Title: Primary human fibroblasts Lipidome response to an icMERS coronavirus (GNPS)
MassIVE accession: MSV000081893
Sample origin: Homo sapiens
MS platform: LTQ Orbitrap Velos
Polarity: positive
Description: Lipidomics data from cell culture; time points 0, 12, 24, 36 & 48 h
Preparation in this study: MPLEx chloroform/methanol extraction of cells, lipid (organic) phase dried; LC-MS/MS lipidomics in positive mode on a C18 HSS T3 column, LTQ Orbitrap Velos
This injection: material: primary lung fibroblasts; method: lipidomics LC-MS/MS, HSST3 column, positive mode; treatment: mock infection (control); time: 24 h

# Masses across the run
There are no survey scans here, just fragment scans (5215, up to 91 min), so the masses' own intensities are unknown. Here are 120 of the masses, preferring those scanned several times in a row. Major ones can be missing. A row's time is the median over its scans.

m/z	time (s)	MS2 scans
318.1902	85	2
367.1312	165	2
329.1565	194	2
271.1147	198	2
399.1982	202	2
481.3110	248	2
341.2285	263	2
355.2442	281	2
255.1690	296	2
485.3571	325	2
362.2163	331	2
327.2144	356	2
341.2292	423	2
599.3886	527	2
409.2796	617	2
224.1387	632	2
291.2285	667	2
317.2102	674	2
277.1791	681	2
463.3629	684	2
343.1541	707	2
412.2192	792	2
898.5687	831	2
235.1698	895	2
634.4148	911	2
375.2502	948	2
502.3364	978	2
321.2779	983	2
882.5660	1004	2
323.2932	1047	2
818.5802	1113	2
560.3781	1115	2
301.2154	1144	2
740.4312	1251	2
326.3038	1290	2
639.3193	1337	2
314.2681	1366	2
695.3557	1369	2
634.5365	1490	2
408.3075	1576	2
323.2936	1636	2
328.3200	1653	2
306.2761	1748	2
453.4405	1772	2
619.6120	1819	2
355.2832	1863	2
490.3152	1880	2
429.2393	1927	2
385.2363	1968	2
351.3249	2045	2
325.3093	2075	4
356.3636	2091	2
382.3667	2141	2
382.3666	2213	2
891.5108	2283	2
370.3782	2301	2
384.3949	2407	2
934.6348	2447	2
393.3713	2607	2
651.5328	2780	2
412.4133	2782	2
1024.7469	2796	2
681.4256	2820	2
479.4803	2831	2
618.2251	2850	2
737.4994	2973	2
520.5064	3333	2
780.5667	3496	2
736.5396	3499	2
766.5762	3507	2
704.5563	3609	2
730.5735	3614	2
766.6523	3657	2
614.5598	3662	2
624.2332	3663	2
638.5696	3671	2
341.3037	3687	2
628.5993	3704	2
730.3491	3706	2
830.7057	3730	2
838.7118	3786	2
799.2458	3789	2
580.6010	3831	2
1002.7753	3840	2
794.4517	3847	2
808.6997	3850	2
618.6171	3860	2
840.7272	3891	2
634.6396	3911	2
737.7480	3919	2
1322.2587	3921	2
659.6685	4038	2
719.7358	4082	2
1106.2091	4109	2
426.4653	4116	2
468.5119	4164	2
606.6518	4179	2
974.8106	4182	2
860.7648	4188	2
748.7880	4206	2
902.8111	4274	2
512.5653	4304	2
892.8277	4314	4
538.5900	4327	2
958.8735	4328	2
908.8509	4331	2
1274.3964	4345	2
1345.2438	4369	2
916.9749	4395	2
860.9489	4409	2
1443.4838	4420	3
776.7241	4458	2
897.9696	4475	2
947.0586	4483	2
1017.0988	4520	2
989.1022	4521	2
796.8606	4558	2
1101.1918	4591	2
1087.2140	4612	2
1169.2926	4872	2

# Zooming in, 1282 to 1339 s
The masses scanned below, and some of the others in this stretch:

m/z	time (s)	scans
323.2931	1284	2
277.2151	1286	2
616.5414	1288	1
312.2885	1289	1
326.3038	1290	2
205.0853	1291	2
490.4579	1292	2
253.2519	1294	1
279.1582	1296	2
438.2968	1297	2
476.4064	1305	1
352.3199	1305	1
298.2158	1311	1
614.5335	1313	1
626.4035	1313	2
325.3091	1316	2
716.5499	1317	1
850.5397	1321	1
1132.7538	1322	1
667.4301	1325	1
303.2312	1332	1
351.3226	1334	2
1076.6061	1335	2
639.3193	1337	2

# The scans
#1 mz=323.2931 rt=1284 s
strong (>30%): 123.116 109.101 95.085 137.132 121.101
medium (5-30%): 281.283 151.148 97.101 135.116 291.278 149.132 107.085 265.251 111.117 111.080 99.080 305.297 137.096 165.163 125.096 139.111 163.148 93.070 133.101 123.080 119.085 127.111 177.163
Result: The ion is C21H39O2+.
Assigned peaks: 281.283: C19H37O+ (loss of C2H2O); 265.251: C18H33O+ (loss of C3H6O); 177.163: C13H21+; 165.163: C12H21+; 163.148: C12H19+; 151.148: C11H19+; 149.132: C11H17+; 139.111: C9H15O+; 137.132: C10H17+; 137.096: C9H13O+; 135.116: C10H15+; 133.101: C10H13+; 127.111: C8H15O+; 125.096: C8H13O+; 123.116: C9H15+; 123.080: C8H11O+; 121.101: C9H13+; 119.085: C9H11+; 111.117: C8H15+; 111.080: C7H11O+; 109.101: C8H13+; 107.085: C8H11+; 99.080: C6H11O+; 97.101: C7H13+; 95.085: C7H11+; 93.070: C7H9+

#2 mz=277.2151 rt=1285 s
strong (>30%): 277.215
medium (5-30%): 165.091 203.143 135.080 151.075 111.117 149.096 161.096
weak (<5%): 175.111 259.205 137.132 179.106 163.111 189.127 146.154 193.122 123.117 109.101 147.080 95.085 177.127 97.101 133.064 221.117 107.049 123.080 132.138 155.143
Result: The ion is C18H29O2+.
Assigned peaks: 277.215: C18H29O2+ precursor; 259.205: C18H27O+ (loss of H2O); 203.143: C14H19O+ (loss of C4H10O); 193.122: C12H17O2+ (loss of C6H12); 189.127: C13H17O+ (loss of C5H12O); 179.106: C11H15O2+ (loss of C7H14); 177.127: C12H17O+; 175.111: C12H15O+; 165.091: C10H13O2+; 163.111: C11H15O+; 161.096: C11H13O+; 155.143: C10H19O+; 151.075: C9H11O2+; 149.096: C10H13O+; 147.080: C10H11O+; 137.132: C10H17+; 135.080: C9H11O+; 133.064: C9H9O+; 123.117: C9H15+; 123.080: C8H11O+; 111.117: C8H15+; 109.101: C8H13+; 107.049: C7H7O+; 97.101: C7H13+; 95.085: C7H11+

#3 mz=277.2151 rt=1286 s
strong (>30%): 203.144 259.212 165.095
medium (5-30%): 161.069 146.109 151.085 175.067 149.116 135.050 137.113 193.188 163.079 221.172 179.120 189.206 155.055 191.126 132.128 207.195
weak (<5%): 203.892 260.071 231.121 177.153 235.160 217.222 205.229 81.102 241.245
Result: The ion is C18H29O2+. This scan alone may not settle the call. Much of the strong signal is not assigned to this ion.

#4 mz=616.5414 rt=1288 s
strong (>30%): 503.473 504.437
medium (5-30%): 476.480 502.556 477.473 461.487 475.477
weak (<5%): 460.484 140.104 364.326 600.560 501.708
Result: Likely inorganic or metal-containing ion. This scan alone may not settle the call.

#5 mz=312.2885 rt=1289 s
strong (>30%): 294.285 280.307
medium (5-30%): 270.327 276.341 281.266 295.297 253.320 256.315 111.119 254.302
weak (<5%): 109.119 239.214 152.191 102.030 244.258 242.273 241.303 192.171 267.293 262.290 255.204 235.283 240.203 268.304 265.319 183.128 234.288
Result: Ion formula probably C19H38NO2+. Much of the strong signal is not assigned to this ion.

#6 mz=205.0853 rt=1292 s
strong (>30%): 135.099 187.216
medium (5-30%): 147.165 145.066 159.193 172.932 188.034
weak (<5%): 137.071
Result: The ion is C12H13O3+. This scan alone may not settle the call. Much of the strong signal is not assigned to this ion.

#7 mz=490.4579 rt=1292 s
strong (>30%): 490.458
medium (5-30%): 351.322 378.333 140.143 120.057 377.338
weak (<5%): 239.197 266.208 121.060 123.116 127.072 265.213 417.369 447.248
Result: Ion C28H56N7+, likely [M+H]+ of C28H55N7; structure open.
Assigned peaks: 490.458: C28H56N7+ precursor; 378.333: C20H40N7+; 377.338: C21H41N6+; 351.322: C19H39N6+; 266.208: C12H24N7+; 239.197: C11H23N6+; 140.143: C9H18N+; 123.116: C9H15+

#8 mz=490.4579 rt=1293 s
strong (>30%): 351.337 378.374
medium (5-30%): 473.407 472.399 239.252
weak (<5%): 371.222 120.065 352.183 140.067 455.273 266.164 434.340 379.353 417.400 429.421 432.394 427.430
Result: The ion is C28H56N7+. This scan alone may not settle the call.

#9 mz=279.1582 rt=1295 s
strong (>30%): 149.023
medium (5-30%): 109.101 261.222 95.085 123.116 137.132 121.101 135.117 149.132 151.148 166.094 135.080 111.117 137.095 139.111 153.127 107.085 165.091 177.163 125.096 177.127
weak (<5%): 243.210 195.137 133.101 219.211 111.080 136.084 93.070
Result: Ion C16H23O4+, likely [M+H]+ of C16H22O4; structure open. Likely class: Benzene and substituted derivatives.
Chance of each structure for C16H22O4 [M+H]+: 20% Dibutyl phthalate, CCCCOC(=O)c1ccccc1C(=O)OCCCC; 11% Diisobutyl phthalate, CC(C)COC(=O)c1ccccc1C(=O)OCC(C)C; 6% MEHP, CCCCC(CC)COC(=O)c1ccccc1C(=O)O; 4% Octyl hydrogen phthalate, CCCCCCCCOC(=O)c1ccccc1C(=O)O; 59% not listed
Assigned peaks: 195.137: C12H19O2+ (loss of C4H4O2); 177.163: C13H21+; 177.127: C12H17O+; 165.091: C10H13O2+; 153.127: C10H17O+; 151.148: C11H19+; 149.132: C11H17+; 149.023: C8H5O3+; 139.111: C9H15O+; 137.132: C10H17+; 137.095: C9H13O+; 135.117: C10H15+; 135.080: C9H11O+; 133.101: C10H13+; 125.096: C8H13O+; 123.116: C9H15+; 121.101: C9H13+; 111.117: C8H15+; 111.080: C7H11O+; 109.101: C8H13+; 107.085: C8H11+; 95.085: C7H11+; 93.070: C7H9+

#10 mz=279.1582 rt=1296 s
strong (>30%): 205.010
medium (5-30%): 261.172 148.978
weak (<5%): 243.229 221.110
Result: The ion is C16H23O4+. This scan alone may not settle the call. Much of the strong signal is not assigned to this ion.

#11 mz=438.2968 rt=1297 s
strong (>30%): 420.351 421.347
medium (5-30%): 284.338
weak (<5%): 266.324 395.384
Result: The ion is C21H45NO6P+. This scan alone may not settle the call. Much of the strong signal is not assigned to this ion.

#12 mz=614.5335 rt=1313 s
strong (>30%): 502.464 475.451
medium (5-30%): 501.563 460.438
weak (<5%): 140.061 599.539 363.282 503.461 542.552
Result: Likely inorganic or metal-containing ion. This scan alone may not settle the call.

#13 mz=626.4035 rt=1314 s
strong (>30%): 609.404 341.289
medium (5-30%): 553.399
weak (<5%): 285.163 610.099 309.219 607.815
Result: The ion is C37H56NO7+. This scan alone may not settle the call.

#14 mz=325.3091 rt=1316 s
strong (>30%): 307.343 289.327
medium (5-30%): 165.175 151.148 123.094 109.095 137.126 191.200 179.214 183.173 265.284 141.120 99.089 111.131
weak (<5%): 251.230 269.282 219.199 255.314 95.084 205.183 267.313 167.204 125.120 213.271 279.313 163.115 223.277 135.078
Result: Ion formula probably C21H41O2+. Much of the strong signal is not assigned to this ion.

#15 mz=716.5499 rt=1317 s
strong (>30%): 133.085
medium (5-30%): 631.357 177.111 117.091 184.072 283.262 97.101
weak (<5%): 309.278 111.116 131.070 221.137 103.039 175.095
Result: [M+NH4]+ of C36H74O12; a weak lead is CCCCCCCCCCCCCCOCCOCCOCCOCCOCCOCCOCCOCCOCCOCCOCCO or something close to it. Likely class: Organooxygen compounds.
Chance of each structure for C36H74O12 [M+NH4]+: 44% CCCCCCCCCCCCCCOCCOCCOCCOCCOCCOCCOCCOCCOCCOCCOCCO; 56% not listed
Assigned peaks: 309.278: C20H37O2+; 283.262: C18H35O2+; 177.111: C8H17O4+; 133.085: C6H13O3+; 131.070: C6H11O3+; 117.091: C6H13O2+; 111.116: C8H15+; 97.101: C7H13+

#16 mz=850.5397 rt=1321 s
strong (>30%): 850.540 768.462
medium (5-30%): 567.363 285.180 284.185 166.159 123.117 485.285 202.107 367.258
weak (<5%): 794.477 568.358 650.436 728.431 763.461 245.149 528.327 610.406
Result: Low-mass fragments fit 166.159 C11H20N+, 123.117 C9H15+.

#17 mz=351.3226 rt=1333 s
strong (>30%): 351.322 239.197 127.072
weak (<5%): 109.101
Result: Ion C19H39N6+, likely [M+H]+ of C19H38N6; structure open.
Chance of each structure for C19H38N6 [M+H]+: 18% CC(C)(C)CC(C)(C)Nc1nc(N)nc(NC(C)(C)CC(C)(C)C)n1 (in silico); 82% not listed
Assigned peaks: 351.322: C19H39N6+ precursor; 239.197: C11H23N6+

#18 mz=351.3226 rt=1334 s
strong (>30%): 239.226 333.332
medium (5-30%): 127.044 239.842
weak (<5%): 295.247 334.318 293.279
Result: Ion formula probably C19H39N6+. This scan alone may not settle the call. Much of the strong signal is not assigned to this ion.

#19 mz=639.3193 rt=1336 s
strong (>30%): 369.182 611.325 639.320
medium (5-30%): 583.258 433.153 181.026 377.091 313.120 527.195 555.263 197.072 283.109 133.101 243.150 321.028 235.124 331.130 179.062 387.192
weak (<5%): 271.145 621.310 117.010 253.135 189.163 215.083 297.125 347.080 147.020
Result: Precursor loses CO to 611.325, C4H8 to 583.258. Low-mass fragments fit 133.101 C10H13+.

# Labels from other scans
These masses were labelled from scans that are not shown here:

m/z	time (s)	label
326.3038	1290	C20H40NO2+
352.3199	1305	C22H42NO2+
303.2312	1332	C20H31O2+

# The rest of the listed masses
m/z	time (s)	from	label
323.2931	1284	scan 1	C21H39O2+
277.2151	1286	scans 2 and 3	C18H29O2+
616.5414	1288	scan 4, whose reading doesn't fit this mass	unlabelled
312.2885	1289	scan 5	tentatively C19H38NO2+ (the spectrum may be mixed)
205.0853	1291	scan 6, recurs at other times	probably C12H13O3+ (the spectrum may be mixed) (perhaps background, or a peak's tail)
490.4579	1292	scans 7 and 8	probably C28H55N7 [M+H]+
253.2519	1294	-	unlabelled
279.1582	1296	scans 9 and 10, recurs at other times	probably C16H22O4 [M+H]+ (perhaps background, or a peak's tail)
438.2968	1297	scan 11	probably C21H45NO6P+ (the spectrum may be mixed)
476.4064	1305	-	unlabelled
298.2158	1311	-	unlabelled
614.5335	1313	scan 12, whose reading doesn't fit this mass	unlabelled
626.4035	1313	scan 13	probably C37H56NO7+
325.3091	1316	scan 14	tentatively C21H41O2+ (the spectrum may be mixed)
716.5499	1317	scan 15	tentatively CCCCCCCCCCCCCCOCCOCCOCCOCCOCCOCCOCCOCCOCCOCCOCCO or an isomer, C36H74O12 [M+NH4]+, usually a lab contaminant
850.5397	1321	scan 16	unlabelled
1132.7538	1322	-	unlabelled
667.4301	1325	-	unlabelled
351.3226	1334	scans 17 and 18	probably C19H38N6 [M+H]+
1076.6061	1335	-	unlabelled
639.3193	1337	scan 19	unlabelled